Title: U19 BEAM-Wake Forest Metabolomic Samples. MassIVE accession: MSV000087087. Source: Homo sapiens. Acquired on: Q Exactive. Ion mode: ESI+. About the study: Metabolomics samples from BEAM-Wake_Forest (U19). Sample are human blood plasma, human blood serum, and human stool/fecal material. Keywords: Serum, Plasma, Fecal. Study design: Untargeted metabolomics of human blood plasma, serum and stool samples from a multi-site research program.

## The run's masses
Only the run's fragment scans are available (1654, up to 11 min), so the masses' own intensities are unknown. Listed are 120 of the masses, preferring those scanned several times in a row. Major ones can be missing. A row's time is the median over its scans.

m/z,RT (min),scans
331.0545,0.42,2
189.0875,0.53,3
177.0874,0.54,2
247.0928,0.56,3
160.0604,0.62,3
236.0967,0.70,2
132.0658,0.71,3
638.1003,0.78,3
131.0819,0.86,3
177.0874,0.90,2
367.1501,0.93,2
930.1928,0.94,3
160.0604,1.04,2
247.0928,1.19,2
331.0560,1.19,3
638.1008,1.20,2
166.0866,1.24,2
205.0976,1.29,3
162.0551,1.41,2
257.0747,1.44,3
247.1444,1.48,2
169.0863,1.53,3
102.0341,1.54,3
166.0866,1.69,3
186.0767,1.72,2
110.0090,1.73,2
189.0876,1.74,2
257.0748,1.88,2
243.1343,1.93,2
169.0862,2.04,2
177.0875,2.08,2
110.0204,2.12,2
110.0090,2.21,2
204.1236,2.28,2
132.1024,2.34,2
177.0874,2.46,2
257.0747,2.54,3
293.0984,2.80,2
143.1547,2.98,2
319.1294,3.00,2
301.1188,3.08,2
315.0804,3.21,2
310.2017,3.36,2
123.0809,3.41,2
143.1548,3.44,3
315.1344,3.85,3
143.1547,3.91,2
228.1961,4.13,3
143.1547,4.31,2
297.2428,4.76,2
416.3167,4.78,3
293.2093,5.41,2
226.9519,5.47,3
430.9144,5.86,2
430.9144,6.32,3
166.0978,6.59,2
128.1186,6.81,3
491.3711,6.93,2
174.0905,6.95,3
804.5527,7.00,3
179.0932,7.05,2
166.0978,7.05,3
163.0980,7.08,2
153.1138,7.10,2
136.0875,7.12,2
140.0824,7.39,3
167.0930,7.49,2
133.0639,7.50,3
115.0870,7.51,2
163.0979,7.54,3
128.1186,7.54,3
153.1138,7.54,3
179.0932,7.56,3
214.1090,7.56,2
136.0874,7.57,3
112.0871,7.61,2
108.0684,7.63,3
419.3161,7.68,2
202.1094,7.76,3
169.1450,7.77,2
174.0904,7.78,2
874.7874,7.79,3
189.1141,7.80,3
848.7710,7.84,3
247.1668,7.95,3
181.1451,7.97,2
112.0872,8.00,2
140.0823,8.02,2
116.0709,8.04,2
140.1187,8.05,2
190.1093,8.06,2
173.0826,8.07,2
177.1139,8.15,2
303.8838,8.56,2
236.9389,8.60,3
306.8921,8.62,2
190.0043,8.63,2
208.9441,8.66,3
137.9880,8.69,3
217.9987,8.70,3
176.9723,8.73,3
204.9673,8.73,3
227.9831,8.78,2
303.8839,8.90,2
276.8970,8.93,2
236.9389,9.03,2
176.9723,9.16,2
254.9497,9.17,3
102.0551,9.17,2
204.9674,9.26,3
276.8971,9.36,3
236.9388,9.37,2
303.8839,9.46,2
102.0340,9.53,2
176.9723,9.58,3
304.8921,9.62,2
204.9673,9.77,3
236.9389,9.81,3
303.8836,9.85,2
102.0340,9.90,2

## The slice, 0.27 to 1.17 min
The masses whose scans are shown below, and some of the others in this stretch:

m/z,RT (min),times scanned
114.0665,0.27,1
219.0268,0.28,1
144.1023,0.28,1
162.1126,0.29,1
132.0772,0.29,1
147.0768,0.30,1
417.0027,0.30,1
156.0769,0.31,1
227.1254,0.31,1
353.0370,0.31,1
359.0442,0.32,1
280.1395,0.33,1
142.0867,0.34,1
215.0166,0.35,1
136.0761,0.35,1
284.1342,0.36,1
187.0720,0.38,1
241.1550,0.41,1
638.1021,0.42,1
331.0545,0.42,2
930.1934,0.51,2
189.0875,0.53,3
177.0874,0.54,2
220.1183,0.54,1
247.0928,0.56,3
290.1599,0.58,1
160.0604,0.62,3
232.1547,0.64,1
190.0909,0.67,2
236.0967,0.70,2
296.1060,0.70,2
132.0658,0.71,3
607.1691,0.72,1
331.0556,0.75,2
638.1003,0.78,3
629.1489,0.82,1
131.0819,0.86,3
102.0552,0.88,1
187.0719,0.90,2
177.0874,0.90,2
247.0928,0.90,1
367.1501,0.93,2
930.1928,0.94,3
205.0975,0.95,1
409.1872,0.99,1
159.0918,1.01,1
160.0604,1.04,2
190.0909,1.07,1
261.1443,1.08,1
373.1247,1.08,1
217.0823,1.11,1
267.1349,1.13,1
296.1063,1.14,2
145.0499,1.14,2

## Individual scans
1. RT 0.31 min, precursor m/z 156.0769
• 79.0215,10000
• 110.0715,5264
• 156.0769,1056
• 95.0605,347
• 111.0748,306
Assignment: Likely histidine, NC(Cc1c[nH]cn1)C(=O)O (C6H9N3O2, [M+H]+). Much of the strong signal is not assigned to this ion.

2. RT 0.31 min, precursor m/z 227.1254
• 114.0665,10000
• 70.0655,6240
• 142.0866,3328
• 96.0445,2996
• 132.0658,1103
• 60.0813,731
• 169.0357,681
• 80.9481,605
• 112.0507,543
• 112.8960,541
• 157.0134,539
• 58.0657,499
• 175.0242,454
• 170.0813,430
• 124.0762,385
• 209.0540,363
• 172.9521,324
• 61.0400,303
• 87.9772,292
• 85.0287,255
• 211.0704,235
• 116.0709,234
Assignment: Composition C8H15N6O2+; not identified further. A better scan would help confirm this. Confidence 0.93.
Peak assignments:
- 58.0657 C3H8N+
- 60.0813 C3H10N+
- 70.0655 C4H8N+
- 96.0445 C5H6NO+
- 112.0507 C4H6N3O+
- 114.0665 C4H8N3O+

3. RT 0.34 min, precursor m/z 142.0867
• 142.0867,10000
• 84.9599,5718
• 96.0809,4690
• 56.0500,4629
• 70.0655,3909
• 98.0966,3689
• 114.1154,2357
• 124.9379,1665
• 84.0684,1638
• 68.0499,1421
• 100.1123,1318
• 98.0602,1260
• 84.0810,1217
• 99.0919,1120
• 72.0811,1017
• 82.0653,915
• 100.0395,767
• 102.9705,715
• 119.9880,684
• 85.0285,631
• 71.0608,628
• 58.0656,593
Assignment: Composition C7H12NO2+; not identified further. Confidence 0.97.
Peak assignments:
- 56.0500 C3H6N+ (loss of C4H6O2)
- 58.0656 C3H8N+ (loss of C4H4O2)
- 68.0499 C4H6N+ (loss of C3H6O2)
- 70.0655 C4H8N+ (loss of C3H4O2)
- 72.0811 C4H10N+ (loss of C3H2O2)
- 82.0653 C5H8N+ (loss of C2H4O2)
- 84.0810 C5H10N+ (loss of C2H2O2)
- 85.0285 C4H5O2+ (loss of C3H7N)
- 96.0809 C6H10N+ (loss of CH2O2)
- 98.0602 C5H8NO+ (loss of C2H4O)
- 98.0966 C6H12N+ (loss of CO2)
- 100.0395 C4H6NO2+ (loss of C3H6)
- 142.0867 C7H12NO2+ precursor

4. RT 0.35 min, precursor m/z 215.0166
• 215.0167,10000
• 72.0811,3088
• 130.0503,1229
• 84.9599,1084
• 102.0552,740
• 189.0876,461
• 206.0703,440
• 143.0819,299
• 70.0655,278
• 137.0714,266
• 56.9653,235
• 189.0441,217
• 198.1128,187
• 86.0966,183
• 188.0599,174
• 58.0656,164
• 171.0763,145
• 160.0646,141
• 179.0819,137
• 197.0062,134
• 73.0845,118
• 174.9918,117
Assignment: Ion formula probably C6H8NaO7+. A better scan would help confirm this.

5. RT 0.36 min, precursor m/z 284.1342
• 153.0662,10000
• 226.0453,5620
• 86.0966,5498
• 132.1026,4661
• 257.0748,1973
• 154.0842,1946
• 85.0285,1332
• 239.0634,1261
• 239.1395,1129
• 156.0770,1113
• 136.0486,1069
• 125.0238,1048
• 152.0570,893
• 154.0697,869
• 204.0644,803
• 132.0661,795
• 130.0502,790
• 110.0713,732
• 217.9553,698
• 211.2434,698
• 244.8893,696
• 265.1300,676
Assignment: Ion formula probably C10H22NO8+. This ion alone may not settle the call. Much of the strong signal is not assigned to this ion.

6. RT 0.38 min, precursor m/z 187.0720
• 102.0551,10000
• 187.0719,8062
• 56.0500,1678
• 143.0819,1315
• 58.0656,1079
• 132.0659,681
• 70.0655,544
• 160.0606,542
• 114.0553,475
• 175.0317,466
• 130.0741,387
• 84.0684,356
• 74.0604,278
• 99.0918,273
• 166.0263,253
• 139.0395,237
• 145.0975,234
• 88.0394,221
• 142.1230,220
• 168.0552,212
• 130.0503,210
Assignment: Ion formula probably C7H11N2O4+. Confidence 0.60.
Peak assignments:
- 56.0500 C3H6N+
- 58.0656 C3H8N+
- 70.0655 C4H8N+
- 102.0551 C4H8NO2+ (loss of C3H3NO2)
- 114.0553 C5H8NO2+ (loss of C2H3NO2)
- 132.0659 C5H10NO3+ (loss of C2HNO)
- 143.0819 C6H11N2O2+ (loss of CO2)
- 160.0606 C6H10NO4+ (loss of HCN)
- 187.0719 C7H11N2O4+ precursor
Ranked candidates for C7H11N2O4 [M]+:
- O=C(O)C[N+]1(CC(=O)O)C=NCC1 0.11
- something else 0.89

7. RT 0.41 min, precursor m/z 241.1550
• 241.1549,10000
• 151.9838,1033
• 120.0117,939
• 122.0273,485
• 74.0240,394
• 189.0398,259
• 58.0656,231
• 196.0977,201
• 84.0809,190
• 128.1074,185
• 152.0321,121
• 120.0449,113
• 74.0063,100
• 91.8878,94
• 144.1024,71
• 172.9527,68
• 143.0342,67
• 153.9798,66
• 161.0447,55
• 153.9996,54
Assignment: Composition C12H21N2O3+; not identified further. A better scan would help confirm this.

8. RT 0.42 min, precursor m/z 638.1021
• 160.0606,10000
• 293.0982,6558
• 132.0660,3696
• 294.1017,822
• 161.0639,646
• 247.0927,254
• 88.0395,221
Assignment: By mass alone: 160.0606 C6H10NO4+, 132.0660 C5H10NO3+. Formula: undetermined. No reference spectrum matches.

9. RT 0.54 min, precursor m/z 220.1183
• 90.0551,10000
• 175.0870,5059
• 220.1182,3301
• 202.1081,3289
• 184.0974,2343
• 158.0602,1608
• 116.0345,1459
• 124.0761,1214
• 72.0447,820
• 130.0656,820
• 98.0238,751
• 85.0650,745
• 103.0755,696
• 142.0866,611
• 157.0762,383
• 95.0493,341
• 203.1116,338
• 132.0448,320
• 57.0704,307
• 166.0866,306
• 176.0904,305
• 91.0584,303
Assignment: Likely pantothenic acid, CC(C)(CO)C(O)C(=O)NCCC(=O)O (C9H17NO5, [M+H]+). Confidence 0.89.
Peak assignments:
- 72.0447 C3H6NO+
- 85.0650 C5H9O+
- 90.0551 C3H8NO2+
- 98.0238 C4H4NO2+
- 103.0755 C5H11O2+ (piece *C(O)C(C)(C)CO)
- 116.0345 C4H6NO3+ (piece *C(=O)NCCC(=O)O)
- 124.0761 C7H10NO+
- 130.0656 C9H8N+
- 142.0866 C7H12NO2+ (loss of C2H6O3)
- 184.0974 C9H14NO3+ (loss of 2 H2O)
- 202.1081 C9H16NO4+ (loss of H2O)
- 220.1182 C9H18NO5+ precursor
Ranked candidates for C9H17NO5 [M+H]+:
- pantothenic acid, CC(C)(CO)C(O)C(=O)NCCC(=O)O 0.89
- something else 0.11

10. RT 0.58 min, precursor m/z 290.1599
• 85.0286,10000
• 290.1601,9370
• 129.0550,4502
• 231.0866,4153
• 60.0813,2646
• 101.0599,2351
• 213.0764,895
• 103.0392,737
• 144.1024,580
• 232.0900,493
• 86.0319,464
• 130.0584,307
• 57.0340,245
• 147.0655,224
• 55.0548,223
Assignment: Tentatively the lipid CAR 6:1;O2 (C13H23NO6, [M+H]+). Confidence 0.58.
Peak assignments:
- 60.0813 C3H10N+
- 85.0286 C4H5O2+
- 101.0599 C5H9O2+
- 103.0392 C4H7O3+
- 129.0550 C6H9O3+
- 144.1024 C7H14NO2+
- 213.0764 C10H13O5+
- 231.0866 C10H15O6+ (loss of C3H9N)
- 290.1601 C13H24NO6+ precursor

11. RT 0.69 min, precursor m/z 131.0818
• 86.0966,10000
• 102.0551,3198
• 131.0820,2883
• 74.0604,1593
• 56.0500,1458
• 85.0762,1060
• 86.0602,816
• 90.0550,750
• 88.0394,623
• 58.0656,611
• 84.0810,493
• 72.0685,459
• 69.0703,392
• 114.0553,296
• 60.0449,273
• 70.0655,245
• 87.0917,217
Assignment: Likely formula C5H10N2O2 ([M+H]+, ion C5H11N2O2+).

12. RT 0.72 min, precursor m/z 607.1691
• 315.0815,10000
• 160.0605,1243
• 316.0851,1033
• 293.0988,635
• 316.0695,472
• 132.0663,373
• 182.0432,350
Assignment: Ion formula probably C20H32N4NaO16+. This ion alone may not settle the call. Confidence 0.53.
Peak assignments:
- 160.0605 C6H10NO4+
- 293.0988 C10H17N2O8+
- 315.0815 C10H16N2NaO8+

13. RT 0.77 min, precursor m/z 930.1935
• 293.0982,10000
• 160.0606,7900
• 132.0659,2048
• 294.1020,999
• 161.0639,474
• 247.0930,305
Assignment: By mass alone: 160.0606 C6H10NO4+, 132.0659 C5H10NO3+. Formula: undetermined. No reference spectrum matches.

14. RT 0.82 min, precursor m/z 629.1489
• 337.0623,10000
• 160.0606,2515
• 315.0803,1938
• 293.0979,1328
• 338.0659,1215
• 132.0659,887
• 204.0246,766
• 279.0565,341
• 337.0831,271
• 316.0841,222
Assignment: By mass alone: 160.0606 C6H10NO4+, 132.0659 C5H10NO3+. Formula: undetermined. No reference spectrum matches.

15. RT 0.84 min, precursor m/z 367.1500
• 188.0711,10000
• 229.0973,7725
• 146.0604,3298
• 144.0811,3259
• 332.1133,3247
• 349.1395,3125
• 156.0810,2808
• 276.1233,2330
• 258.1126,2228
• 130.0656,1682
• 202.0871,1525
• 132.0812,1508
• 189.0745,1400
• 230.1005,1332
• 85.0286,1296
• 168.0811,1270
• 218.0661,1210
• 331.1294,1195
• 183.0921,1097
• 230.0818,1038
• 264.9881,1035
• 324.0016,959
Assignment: Formula C17H22N2O7, ion [M+H]+. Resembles 1-beta-D-Glucopyranosyl-L-tryptophan (NC(Cc1cn(C2OC(CO)C(O)C(O)C2O)c2ccccc12)C(=O)O) but not peak for peak; possibly an isomer. Compound class: Nucleoside and nucleotide analogues.
Peak assignments:
- 85.0286 C4H5O2+
- 130.0656 C9H8N+
- 132.0812 C9H10N+
- 144.0811 C10H10N+
- 146.0604 C9H8NO+
- 156.0810 C11H10N+
- 168.0811 C12H10N+
- 183.0921 C12H11N2+
- 188.0711 C11H10NO2+
- 202.0871 C12H12NO2+
- 218.0661 C8H12NO6+
- 229.0973 C13H13N2O2+
- 230.0818 C13H12NO3+
- 258.1126 C15H16NO3+
- 276.1233 C15H18NO4+ (loss of C2H5NO3)
- 332.1133 C17H18NO6+ (loss of H2O + NH3)

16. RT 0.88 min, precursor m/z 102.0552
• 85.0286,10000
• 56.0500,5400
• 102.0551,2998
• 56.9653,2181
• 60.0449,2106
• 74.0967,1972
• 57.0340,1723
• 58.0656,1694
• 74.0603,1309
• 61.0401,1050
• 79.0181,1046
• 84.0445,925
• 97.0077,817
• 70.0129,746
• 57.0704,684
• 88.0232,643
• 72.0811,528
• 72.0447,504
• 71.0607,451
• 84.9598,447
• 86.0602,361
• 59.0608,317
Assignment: Composition C4H8NO2+; not identified further. Possibly formed in the source. Confidence 0.99.
Peak assignments:
- 56.0500 C3H6N+ (loss of CH2O2)
- 57.0340 C3H5O+ (loss of CH3NO)
- 58.0656 C3H8N+ (loss of CO2)
- 60.0449 C2H6NO+ (loss of C2H2O)
- 72.0447 C3H6NO+ (loss of CH2O)
- 74.0603 C3H8NO+ (loss of CO)
- 84.0445 C4H6NO+ (loss of H2O)
- 85.0286 C4H5O2+ (loss of NH3)
- 102.0551 C4H8NO2+ precursor

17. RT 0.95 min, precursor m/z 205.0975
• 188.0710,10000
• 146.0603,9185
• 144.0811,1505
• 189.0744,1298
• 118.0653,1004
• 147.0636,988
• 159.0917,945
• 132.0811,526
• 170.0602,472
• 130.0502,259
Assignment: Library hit: Tryptophan; C11H12N2O2; [M+H]+; NC(Cc1c[nH]c2ccccc12)C(=O)O. Ambiguous: O=C(O)CNCc1c[nH]c2ccccc12 fits too.
Peak assignments:
- 118.0653 C8H8N+ (loss of C3H5NO2)
- 132.0811 C9H10N+ (loss of C2H3NO2)
- 144.0811 C10H10N+ (loss of CH3NO2)
- 146.0603 C9H8NO+ (loss of C2H5NO)
- 159.0917 C10H11N2+ (loss of CH2O2)
- 170.0602 C11H8NO+ (loss of H2O + NH3)
- 188.0710 C11H10NO2+ (loss of NH3)

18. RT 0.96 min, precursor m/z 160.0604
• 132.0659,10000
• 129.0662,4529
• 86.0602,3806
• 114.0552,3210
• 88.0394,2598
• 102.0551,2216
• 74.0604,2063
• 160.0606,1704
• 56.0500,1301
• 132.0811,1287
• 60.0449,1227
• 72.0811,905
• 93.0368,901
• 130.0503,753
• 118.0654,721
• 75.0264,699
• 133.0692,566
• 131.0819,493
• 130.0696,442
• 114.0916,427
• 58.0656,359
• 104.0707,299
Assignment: Composition C6H10NO4+; not identified further. Possibly formed in the source. Confidence 0.98.
Peak assignments:
- 56.0500 C3H6N+
- 60.0449 C2H6NO+
- 72.0811 C4H10N+ (loss of C2O4)
- 74.0604 C3H8NO+ (loss of C3H2O3)
- 86.0602 C4H8NO+ (loss of C2H2O3)
- 88.0394 C3H6NO2+ (loss of C3H4O2)
- 102.0551 C4H8NO2+ (loss of C2H2O2)
- 114.0552 C5H8NO2+ (loss of CH2O2)
- 130.0503 C5H8NO3+ (loss of CH2O)
- 132.0659 C5H10NO3+ (loss of CO)
- 160.0606 C6H10NO4+ precursor

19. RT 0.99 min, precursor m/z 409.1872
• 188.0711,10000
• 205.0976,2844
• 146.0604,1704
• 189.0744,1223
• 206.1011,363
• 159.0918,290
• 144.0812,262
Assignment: Appears at about the same time as scan 17, and the two masses fit one molecule, C11H12N2O2, as [M+H]+ there and [2M+H]+ here. The ion is then C22H25N4O4+.
Peak assignments:
- 146.0604 C9H8NO+
- 188.0711 C11H10NO2+
- 205.0976 C11H13N2O2+

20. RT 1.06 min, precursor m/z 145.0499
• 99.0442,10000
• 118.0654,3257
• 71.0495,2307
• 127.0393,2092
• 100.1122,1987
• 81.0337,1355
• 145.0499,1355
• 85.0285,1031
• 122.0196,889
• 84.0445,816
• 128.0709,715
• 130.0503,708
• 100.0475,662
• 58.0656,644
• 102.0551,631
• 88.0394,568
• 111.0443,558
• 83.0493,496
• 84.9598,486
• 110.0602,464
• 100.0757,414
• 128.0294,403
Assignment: Composition C6H9O4+; not identified further. Confidence 1.00.
Peak assignments:
- 71.0495 C4H7O+ (loss of C2H2O3)
- 81.0337 C5H5O+ (loss of CH2O2 + H2O)
- 83.0493 C5H7O+ (loss of CH2O3)
- 85.0285 C4H5O2+ (loss of C2H4O2)
- 99.0442 C5H7O2+ (loss of CH2O2)
- 127.0393 C6H7O3+ (loss of H2O)
- 145.0499 C6H9O4+ precursor

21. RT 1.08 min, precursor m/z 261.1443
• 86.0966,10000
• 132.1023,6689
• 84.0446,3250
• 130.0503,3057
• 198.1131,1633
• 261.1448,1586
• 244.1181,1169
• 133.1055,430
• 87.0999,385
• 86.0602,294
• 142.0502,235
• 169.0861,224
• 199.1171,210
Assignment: C11H20N2O5, seen as [M+H]+. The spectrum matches gamma-Glutamylleucine, CC(C)CC(N=C(O)CCC(N)C(=O)O)C(=O)O (MSI level 2). No standard was run, so an isomer is possible. Compound class: Carboxylic acids and derivatives.
Peak assignments:
- 84.0446 C4H6NO+
- 86.0602 C4H8NO+
- 86.0966 C5H12N+
- 130.0503 C5H8NO3+
- 132.1023 C6H14NO2+
- 142.0502 C6H8NO3+
- 169.0861 C9H13O3+ (loss of C2H8N2O2)
- 198.1131 C10H16NO3+ (loss of CH5NO2)
- 244.1181 C11H18NO5+ (loss of NH3)
- 261.1448 C11H21N2O5+ precursor

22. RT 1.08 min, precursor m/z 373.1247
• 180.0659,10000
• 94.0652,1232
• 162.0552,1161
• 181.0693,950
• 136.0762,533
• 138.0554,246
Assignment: Likely formula C15H17NO9 ([M+NH4]+, ion C15H21N2O9+). Confidence 0.99. Class: Organooxygen compounds.
Peak assignments:
- 94.0652 C6H8N+
- 136.0762 C8H10NO+
- 162.0552 C9H8NO2+
- 180.0659 C9H10NO3+
Ranked candidates for C15H17NO9 [M+NH4]+:
- CC(=O)Nc1ccc(C(=O)OC2OC(C(=O)O)C(O)C(O)C2O)cc1 (in silico) 0.20
- something else 0.80

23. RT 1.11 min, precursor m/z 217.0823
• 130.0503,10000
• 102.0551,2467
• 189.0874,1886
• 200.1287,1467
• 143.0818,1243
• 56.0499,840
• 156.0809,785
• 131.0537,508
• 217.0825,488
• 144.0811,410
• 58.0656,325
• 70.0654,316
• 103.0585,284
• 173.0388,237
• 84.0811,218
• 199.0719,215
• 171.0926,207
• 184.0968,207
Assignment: Composition C8H13N2O5+; not identified further. Confidence 0.98. Class: Carboxylic acids and derivatives.
Peak assignments:
- 56.0499 C3H6N+
- 102.0551 C4H8NO2+
- 130.0503 C5H8NO3+ (loss of C3H5NO2)
- 143.0818 C6H11N2O2+ (loss of C2H2O3)
- 189.0874 C7H13N2O4+ (loss of CO)
- 217.0825 C8H13N2O5+ precursor

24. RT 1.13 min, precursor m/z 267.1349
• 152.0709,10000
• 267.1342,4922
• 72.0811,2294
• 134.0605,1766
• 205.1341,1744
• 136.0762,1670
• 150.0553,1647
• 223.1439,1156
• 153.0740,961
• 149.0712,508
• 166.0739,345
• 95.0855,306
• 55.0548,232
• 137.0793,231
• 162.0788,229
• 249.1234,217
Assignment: Tentatively H-Thr-Phe-OH, CC(O)C(N)C(=O)NC(Cc1ccccc1)C(=O)O or a related isomer (C13H18N2O4, [M+H]+). A better scan would help confirm this. Confidence 0.65.
Peak assignments:
- 72.0811 C4H10N+
- 134.0605 C8H8NO+
- 136.0762 C8H10NO+
- 149.0712 C8H9N2O+
- 150.0553 C8H8NO2+
- 152.0709 C8H10NO2+
- 205.1341 C12H17N2O+ (loss of CH2O3)
- 223.1439 C12H19N2O2+ (loss of CO2)
- 267.1342 C13H19N2O4+ precursor
Ranked candidates for C13H18N2O4 [M+H]+:
- H-Thr-Phe-OH, CC(O)C(N)C(=O)NC(Cc1ccccc1)C(=O)O 0.31
- something else 0.69

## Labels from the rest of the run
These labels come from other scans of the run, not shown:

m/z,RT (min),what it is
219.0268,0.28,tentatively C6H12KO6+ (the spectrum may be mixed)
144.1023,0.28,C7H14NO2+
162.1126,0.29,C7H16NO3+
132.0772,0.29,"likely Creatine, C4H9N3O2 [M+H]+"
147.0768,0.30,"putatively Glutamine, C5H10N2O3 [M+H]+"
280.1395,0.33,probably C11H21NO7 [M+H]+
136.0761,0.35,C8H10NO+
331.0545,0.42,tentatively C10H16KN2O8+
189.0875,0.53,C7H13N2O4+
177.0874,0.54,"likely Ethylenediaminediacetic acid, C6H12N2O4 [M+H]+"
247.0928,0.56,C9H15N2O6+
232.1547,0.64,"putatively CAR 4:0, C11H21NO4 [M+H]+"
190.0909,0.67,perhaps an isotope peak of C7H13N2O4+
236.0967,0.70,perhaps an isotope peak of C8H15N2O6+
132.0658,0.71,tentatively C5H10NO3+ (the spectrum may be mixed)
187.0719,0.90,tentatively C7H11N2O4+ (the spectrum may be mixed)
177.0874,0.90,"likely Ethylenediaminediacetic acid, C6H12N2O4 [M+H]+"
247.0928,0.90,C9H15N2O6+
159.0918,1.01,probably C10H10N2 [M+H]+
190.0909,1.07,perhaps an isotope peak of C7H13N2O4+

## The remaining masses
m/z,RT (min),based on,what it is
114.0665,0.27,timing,probably [M+H-H2O]+ of the molecule that gives 132.0772 (likely Creatine)
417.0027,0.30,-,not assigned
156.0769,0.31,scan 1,"likely histidine, C6H9N3O2 [M+H]+ (the spectrum may be mixed)"
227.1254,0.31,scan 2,probably C8H15N6O2+
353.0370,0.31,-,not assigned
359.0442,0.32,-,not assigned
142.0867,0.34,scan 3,C7H12NO2+
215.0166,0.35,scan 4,tentatively C6H8NaO7+
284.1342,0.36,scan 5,tentatively C10H22NO8+ (the spectrum may be mixed)
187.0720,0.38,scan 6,tentatively C7H11N2O4+
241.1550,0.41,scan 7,probably C12H21N2O3+
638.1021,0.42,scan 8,not assigned
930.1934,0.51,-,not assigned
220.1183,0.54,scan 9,"likely pantothenic acid, C9H17NO5 [M+H]+"
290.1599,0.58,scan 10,"tentatively CAR 6:1;O2, C13H23NO6 [M+H]+"
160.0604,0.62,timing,probably [M+H-NH3]+ of the molecule that gives 177.0874 (likely Ethylenediaminediacetic acid)
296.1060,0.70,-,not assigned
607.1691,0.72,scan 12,tentatively C20H32N4NaO16+
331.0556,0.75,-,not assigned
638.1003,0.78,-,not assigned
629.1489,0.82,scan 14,not assigned
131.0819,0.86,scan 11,probably C5H10N2O2 [M+H]+
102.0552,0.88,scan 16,C4H8NO2+
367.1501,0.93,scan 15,"tentatively 1-beta-D-Glucopyranosyl-L-tryptophan or an isomer, C17H22N2O7 [M+H]+"
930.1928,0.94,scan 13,not assigned
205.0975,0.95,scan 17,"putatively Tryptophan or an isomer, C11H12N2O2 [M+H]+"
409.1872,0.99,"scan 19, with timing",probably [2M+H]+ of the molecule that gives 205.0975 (putatively Tryptophan or an isomer)
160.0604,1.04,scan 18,C6H10NO4+
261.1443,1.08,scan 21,"putatively gamma-Glutamylleucine or an isomer, C11H20N2O5 [M+H]+"
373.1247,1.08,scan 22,probably C15H17NO9 [M+NH4]+
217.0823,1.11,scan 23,C8H13N2O5+
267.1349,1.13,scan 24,"tentatively H-Thr-Phe-OH or an isomer, C13H18N2O4 [M+H]+"
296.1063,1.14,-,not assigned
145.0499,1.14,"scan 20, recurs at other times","C6H9O4+ (perhaps background, or a peak's tail)"

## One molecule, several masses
- At 0.29 min, 2 masses probably come from one molecule, likely Creatine (C4H9N3O2): 132.0772 [M+H]+ and 114.0665 [M+H-H2O]+.
- At 0.54 min, 2 masses probably come from one molecule, likely Ethylenediaminediacetic acid (C6H12N2O4): 177.0874 [M+H]+ and 160.0604 [M+H-NH3]+.
- At 0.95 min, 2 masses probably come from one molecule, putatively Tryptophan or an isomer (C11H12N2O2): 205.0975 [M+H]+ and 409.1872 [2M+H]+.